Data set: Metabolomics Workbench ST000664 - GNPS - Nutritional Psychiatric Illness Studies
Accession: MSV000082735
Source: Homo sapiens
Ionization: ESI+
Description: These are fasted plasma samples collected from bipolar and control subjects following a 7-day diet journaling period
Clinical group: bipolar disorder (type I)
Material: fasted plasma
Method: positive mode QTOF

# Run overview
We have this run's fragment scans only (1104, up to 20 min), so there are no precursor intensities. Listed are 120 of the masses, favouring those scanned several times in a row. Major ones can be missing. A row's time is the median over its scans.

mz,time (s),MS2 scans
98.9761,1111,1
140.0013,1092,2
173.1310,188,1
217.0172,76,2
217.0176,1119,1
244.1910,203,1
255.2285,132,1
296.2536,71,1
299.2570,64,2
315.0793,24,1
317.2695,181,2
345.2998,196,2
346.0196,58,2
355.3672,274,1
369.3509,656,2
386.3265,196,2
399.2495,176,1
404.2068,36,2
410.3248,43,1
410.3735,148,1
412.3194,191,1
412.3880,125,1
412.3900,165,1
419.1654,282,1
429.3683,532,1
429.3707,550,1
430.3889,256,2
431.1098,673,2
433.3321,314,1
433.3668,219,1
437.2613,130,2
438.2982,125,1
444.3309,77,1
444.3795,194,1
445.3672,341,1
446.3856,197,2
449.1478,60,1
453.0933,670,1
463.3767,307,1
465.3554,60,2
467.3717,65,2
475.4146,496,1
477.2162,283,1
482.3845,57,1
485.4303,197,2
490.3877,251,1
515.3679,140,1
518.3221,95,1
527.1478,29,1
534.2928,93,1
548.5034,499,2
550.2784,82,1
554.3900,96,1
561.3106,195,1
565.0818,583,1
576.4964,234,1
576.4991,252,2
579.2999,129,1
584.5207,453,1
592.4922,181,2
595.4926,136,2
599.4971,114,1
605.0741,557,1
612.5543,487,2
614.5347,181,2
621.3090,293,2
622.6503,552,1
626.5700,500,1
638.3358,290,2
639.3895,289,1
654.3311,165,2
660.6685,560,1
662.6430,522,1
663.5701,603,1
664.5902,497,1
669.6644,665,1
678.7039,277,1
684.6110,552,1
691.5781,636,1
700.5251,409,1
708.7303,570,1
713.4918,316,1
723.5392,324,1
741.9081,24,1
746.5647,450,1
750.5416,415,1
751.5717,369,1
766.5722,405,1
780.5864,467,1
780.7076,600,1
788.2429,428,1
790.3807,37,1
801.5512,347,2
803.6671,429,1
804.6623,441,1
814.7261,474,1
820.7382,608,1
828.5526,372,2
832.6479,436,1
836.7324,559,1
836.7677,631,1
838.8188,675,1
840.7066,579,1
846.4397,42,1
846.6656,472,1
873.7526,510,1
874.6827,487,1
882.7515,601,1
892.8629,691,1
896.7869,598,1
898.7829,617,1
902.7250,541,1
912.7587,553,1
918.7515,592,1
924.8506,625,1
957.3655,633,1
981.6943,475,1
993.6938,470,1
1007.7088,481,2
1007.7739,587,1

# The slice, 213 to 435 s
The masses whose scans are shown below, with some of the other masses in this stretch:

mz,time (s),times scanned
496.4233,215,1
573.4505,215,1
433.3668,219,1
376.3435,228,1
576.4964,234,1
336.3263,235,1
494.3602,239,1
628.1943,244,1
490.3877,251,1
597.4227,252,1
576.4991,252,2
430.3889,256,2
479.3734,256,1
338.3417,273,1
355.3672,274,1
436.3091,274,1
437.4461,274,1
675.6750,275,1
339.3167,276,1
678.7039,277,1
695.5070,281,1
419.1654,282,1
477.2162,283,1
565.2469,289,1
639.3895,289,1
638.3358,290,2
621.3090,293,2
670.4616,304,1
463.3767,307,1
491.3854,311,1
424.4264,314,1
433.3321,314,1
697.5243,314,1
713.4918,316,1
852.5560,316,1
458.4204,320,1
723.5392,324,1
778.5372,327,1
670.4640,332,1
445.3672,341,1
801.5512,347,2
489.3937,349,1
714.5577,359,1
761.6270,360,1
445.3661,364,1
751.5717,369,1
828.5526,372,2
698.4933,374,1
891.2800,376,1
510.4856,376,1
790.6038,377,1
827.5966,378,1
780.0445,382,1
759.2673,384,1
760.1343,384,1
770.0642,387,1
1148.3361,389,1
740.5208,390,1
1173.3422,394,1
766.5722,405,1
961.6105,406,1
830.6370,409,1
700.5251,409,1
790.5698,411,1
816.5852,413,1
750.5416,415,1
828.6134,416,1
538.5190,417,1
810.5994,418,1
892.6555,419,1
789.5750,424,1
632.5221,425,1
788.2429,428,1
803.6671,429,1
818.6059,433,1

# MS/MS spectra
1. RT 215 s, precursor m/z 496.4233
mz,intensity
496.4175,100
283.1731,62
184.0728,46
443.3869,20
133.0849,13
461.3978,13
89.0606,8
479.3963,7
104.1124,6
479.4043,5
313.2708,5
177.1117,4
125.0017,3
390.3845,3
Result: Neutral losses: NH3 to 479.3963. Fragments with one fitting formula: 89.0606 C4H9O2+.

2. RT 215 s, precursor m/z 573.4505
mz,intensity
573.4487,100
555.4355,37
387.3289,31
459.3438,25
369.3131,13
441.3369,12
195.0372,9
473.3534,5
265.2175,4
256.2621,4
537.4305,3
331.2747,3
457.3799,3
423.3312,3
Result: Fragment formulas: 459.3438 C29H47O4+, 387.3289 C26H43O2+. Ion formula probably C36H61O5+. Confidence 0.52.

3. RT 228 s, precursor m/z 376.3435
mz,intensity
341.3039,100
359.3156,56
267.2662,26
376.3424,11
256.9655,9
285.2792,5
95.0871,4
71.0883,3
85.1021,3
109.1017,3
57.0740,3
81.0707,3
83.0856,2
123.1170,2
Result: Assigned ions: 359.3156 C21H43O4+, 341.3039 C21H41O3+. Likely formula C21H42O4 ([M+NH4]+, ion C21H46NO4+). Confidence 1.00.

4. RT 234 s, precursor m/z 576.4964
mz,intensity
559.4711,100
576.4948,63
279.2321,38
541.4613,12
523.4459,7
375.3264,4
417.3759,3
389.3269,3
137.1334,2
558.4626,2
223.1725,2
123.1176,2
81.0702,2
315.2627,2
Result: Likely formula C36H62O4 ([M+NH4]+, ion C36H66NO4+). Confidence 0.97.

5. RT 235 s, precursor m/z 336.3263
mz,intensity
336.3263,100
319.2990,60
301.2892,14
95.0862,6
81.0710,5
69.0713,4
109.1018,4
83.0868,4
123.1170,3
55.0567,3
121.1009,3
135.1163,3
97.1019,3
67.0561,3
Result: Assigned ions: 319.2990 C22H39O+, 301.2892 C22H37+. Ion formula C22H42NO+; adduct and structure open. Confidence 0.99.

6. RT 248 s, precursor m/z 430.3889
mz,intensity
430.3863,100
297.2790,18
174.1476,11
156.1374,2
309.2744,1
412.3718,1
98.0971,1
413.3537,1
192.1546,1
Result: Fragment formulas: 297.2790 C19H37O2+, 174.1476 C9H20NO2+, 156.1374 C9H18NO+. Likely formula C25H51NO4 ([M+H]+, ion C25H52NO4+). Confidence 0.98. Likely class: Fatty Acyls.
Candidates for C25H51NO4 [M+H]+, with the chance of each:
  CCCCCCCCCCCCCCCC(=O)OC(C)CN(CC(C)O)CC(C)O (in silico), p=0.17
  something else, p=0.83

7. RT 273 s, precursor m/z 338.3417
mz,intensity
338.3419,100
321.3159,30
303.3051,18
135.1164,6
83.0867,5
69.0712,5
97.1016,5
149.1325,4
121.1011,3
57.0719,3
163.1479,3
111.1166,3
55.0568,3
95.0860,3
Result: Assigned product ions: 321.3159 C22H41O+, 303.3051 C22H39+. C22H43NO, seen as [M+H]+: FA 22:1 amide.

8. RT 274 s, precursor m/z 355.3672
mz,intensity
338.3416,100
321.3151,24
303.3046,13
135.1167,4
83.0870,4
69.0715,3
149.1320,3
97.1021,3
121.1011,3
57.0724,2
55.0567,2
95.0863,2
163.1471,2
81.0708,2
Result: Elutes with scan 7, and together they fit one molecule, C22H43NO, as [M+H]+ there and [M+NH4]+ here. The ion is then C22H47N2O+.

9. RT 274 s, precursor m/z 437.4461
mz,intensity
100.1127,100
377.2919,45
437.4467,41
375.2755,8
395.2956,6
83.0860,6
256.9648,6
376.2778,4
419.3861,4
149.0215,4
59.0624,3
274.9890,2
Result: Fragment formulas: 100.1127 C6H14N+, 83.0860 C6H11+. Likely formula C28H56N2O ([M+H]+, ion C28H57N2O+). Confidence 0.94.

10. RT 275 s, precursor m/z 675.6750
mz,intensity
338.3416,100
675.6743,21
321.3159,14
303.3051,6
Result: Comes out with scan 7, and the two masses fit one molecule, C22H43NO, as [M+H]+ there and [2M+H]+ here. The ion is then C44H87N2O2+.

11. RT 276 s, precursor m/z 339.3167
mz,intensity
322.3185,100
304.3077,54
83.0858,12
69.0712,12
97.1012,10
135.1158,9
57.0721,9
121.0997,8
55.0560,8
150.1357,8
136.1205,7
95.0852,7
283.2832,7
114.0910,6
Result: Fragments with one fitting formula: 97.1012 C7H13+, 95.0852 C7H11+, 83.0858 C6H11+.

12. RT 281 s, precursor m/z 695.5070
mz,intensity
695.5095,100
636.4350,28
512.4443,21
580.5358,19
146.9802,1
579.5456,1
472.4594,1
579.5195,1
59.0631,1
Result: Lipid SM 32:2;O2 (C37H73N2O6P, [M+Na]+); chains and positions are not fixed. Confidence 0.96.

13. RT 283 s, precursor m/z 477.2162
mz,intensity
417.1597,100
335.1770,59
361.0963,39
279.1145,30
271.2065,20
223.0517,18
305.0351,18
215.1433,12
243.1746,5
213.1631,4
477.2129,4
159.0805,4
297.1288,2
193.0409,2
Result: Ranked ion formulas (unconfirmed): C29H34O4P+ 0.62. Top candidate: [M+H]+ of C29H33O4P. If C29H34O4P+: fragments: 417.1597 C26H26O3P+, 361.0963 C22H18O3P+, 279.1145 C15H20O3P+.

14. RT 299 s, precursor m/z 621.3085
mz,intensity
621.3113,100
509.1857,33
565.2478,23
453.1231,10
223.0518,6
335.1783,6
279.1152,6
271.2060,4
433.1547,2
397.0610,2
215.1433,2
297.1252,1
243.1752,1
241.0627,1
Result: Fragments: 565.2478 C29H43O7P2+, 509.1857 C25H35O7P2+, 453.1231 C21H27O7P2+, 433.1547 C19H31O7P2+, 271.2060 C19H27O+, 223.0518 C11H12O3P+. Likely formula C33H50O7P2 ([M+H]+, ion C33H51O7P2+). Confidence 0.94. Likely class: Benzene and substituted derivatives.

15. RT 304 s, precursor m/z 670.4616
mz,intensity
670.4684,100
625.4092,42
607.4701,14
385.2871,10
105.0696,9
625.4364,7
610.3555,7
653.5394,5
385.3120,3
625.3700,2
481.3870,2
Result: Neutral losses: C2H7N to 625.4092. Fragments with one fitting formula: 105.0696 C8H9+.

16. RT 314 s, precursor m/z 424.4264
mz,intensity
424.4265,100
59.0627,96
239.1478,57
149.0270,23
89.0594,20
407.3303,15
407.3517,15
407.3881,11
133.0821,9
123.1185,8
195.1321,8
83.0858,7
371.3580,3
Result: Fragments with one fitting formula: 89.0594 C4H9O2+, 83.0858 C6H11+. Often a marker: 89.0594 (polyethylene glycol unit); isomers are possible.

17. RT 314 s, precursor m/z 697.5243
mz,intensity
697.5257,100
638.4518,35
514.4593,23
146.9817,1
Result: Lipid SM 32:1;O2 (C37H75N2O6P, [M+Na]+); chains and positions are not fixed. Confidence 0.97.

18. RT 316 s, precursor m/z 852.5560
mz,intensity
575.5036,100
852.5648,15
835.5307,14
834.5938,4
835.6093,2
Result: Peaks explained: 835.5307 C43H80O13P+, 575.5036 C37H67O4+. Lipid: PI 34:2 (C43H79O13P, [M+NH4]+). Only the total of carbons and double bonds is known.

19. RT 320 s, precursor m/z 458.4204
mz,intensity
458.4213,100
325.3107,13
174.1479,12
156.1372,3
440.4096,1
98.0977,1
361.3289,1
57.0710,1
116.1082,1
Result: Assigned ions: 325.3107 C21H41O2+, 174.1479 C9H20NO2+. Likely formula C27H55NO4 ([M+H]+, ion C27H56NO4+). Confidence 0.94. Likely class: Fatty Acyls.
Candidates for C27H55NO4 [M+H]+, with the chance of each:
  CCCCCCCCCCCCCCCCCC(=O)OC(C)CN(CC(C)O)CC(C)O (in silico), p=0.10
  something else, p=0.90

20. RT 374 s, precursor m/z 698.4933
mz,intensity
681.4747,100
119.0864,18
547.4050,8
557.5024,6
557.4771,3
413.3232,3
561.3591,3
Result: Assigned product ions: 681.4747 C42H65O7+, 119.0864 C9H11+. Ion formula probably C42H68NO7+. Confidence 0.58.
Candidates for C42H64O7 [M+NH4]+, with the chance of each:
  CCCCCCCCCCCCCCCCCC(=O)OCC(O)C1OC(c2ccc(C)c(C)c2)OC2COC(c3ccc(C)c(C)c3)OC21, p=0.14
  something else, p=0.86

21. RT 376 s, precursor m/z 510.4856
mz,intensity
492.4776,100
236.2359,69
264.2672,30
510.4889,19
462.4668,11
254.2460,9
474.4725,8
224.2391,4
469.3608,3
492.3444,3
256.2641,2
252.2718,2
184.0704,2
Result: Assigned product ions: 492.4776 C32H62NO2+, 236.2359 C16H30N+. Tentatively the lipid Cer 32:1;O2 (C32H63NO3, [M+H]+). Confidence 0.65.

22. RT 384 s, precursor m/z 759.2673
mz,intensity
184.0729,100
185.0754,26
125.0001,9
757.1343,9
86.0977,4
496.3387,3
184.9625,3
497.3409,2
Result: Ranked ion formulas (unconfirmed): C28H48N4O18P+ 0.09.

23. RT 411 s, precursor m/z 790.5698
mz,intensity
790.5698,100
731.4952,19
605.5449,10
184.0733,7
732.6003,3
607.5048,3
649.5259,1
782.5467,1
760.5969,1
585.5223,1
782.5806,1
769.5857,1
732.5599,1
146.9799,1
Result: Ion formula probably C46H81NO7P+. This scan alone may not settle the call.

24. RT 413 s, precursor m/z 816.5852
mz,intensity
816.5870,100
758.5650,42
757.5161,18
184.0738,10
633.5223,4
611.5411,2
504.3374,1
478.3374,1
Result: Likely formula C46H84NO7P ([M+Na]+, ion C46H84NNaO7P+). Confidence 0.76.

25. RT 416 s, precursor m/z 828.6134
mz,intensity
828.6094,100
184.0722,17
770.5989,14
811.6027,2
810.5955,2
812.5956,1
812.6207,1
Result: Assigned product ions: 810.5955 C46H85NO8P+, 184.0722 C5H15NO4P+. Tentatively the lipid PC 38:3;O (C46H86NO9P, [M+H]+). Confidence 0.66.

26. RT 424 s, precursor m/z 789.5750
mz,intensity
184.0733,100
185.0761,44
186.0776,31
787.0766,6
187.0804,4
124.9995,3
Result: Ion formula probably C42H82N2O9P+. Confidence 0.82.

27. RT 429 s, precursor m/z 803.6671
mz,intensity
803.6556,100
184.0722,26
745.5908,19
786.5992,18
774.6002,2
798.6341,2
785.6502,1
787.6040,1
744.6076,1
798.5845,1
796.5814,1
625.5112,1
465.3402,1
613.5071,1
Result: Fragments: 785.6502 C45H90N2O6P+, 745.5908 C41H82N2O7P+, 184.0722 C5H15NO4P+. Likely formula C45H91N2O7P ([M+H]+, ion C45H92N2O7P+). Confidence 0.73.

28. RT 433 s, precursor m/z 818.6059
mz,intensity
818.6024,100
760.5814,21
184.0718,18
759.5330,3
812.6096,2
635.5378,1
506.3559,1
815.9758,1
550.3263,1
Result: Ion formula probably C48H85NO7P+. Confidence 0.83.

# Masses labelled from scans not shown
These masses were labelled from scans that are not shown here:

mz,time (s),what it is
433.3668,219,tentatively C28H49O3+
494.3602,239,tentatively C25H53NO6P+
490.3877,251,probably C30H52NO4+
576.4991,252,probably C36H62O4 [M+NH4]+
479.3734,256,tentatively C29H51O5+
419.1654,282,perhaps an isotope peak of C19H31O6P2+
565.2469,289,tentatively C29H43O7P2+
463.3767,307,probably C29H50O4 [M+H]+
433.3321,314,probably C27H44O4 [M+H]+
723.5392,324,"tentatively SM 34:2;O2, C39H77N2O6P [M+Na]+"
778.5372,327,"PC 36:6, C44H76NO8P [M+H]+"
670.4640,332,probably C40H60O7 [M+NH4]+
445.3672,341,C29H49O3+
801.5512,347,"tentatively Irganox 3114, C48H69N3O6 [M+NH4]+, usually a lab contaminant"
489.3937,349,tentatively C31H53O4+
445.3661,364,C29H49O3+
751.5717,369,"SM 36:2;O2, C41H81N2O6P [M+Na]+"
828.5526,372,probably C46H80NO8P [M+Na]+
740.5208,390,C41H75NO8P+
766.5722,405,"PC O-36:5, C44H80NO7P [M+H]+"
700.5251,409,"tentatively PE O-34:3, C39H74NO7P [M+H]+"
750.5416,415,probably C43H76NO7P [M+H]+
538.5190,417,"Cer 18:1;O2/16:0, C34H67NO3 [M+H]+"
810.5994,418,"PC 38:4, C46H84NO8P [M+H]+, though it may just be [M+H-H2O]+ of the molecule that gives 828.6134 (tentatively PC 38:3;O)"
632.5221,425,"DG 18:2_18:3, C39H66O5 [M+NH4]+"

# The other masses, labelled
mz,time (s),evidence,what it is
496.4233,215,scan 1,unknown
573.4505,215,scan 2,tentatively C36H61O5+
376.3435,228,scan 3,probably C21H42O4 [M+NH4]+
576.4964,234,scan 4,probably C36H62O4 [M+NH4]+
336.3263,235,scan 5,C22H42NO+
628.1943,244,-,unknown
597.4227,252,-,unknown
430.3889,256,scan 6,probably C25H51NO4 [M+H]+
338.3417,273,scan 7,"putatively FA 22:1 amide, C22H43NO [M+H]+, usually a lab contaminant"
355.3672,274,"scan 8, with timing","probably [M+NH4]+ of the molecule that gives 338.3417 (putatively FA 22:1 amide), usually a lab contaminant"
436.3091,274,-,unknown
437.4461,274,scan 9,probably C28H56N2O [M+H]+
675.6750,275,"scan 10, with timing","probably [2M+H]+ of the molecule that gives 338.3417 (putatively FA 22:1 amide), usually a lab contaminant"
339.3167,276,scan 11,unknown
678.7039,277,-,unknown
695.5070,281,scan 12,"SM 32:2;O2, C37H73N2O6P [M+Na]+"
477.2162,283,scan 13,unknown
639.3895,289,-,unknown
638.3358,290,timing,probably [M+NH4]+ of the molecule that gives 621.3090 (C33H50O7P2)
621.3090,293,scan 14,probably C33H50O7P2 [M+H]+
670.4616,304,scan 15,unknown
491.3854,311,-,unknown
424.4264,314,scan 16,unknown
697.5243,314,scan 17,"SM 32:1;O2, C37H75N2O6P [M+Na]+"
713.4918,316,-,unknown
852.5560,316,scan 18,"PI 34:2, C43H79O13P [M+NH4]+"
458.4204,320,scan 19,probably C27H55NO4 [M+H]+
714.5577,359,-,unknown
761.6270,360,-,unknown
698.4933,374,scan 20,tentatively C42H68NO7+
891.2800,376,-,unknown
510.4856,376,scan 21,"tentatively Cer 32:1;O2, C32H63NO3 [M+H]+"
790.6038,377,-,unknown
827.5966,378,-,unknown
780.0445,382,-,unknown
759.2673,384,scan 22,unknown
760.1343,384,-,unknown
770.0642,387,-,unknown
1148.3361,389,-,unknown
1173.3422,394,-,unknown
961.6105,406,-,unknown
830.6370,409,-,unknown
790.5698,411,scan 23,tentatively C46H81NO7P+
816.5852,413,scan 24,probably C46H84NO7P [M+Na]+
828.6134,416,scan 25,"tentatively PC 38:3;O, C46H86NO9P [M+H]+"
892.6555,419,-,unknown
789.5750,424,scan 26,tentatively C42H82N2O9P+
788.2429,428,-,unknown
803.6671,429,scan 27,probably C45H91N2O7P [M+H]+
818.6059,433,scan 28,tentatively C48H85NO7P+

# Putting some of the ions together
- At 273 s, 3 masses probably come from one molecule, putatively FA 22:1 amide (C22H43NO), usually a lab contaminant: 338.3417 [M+H]+, 355.3672 [M+NH4]+ and 675.6750 [2M+H]+.
- At 293 s, 2 masses probably come from one molecule, C33H50O7P2: 621.3090 [M+H]+ and 638.3358 [M+NH4]+.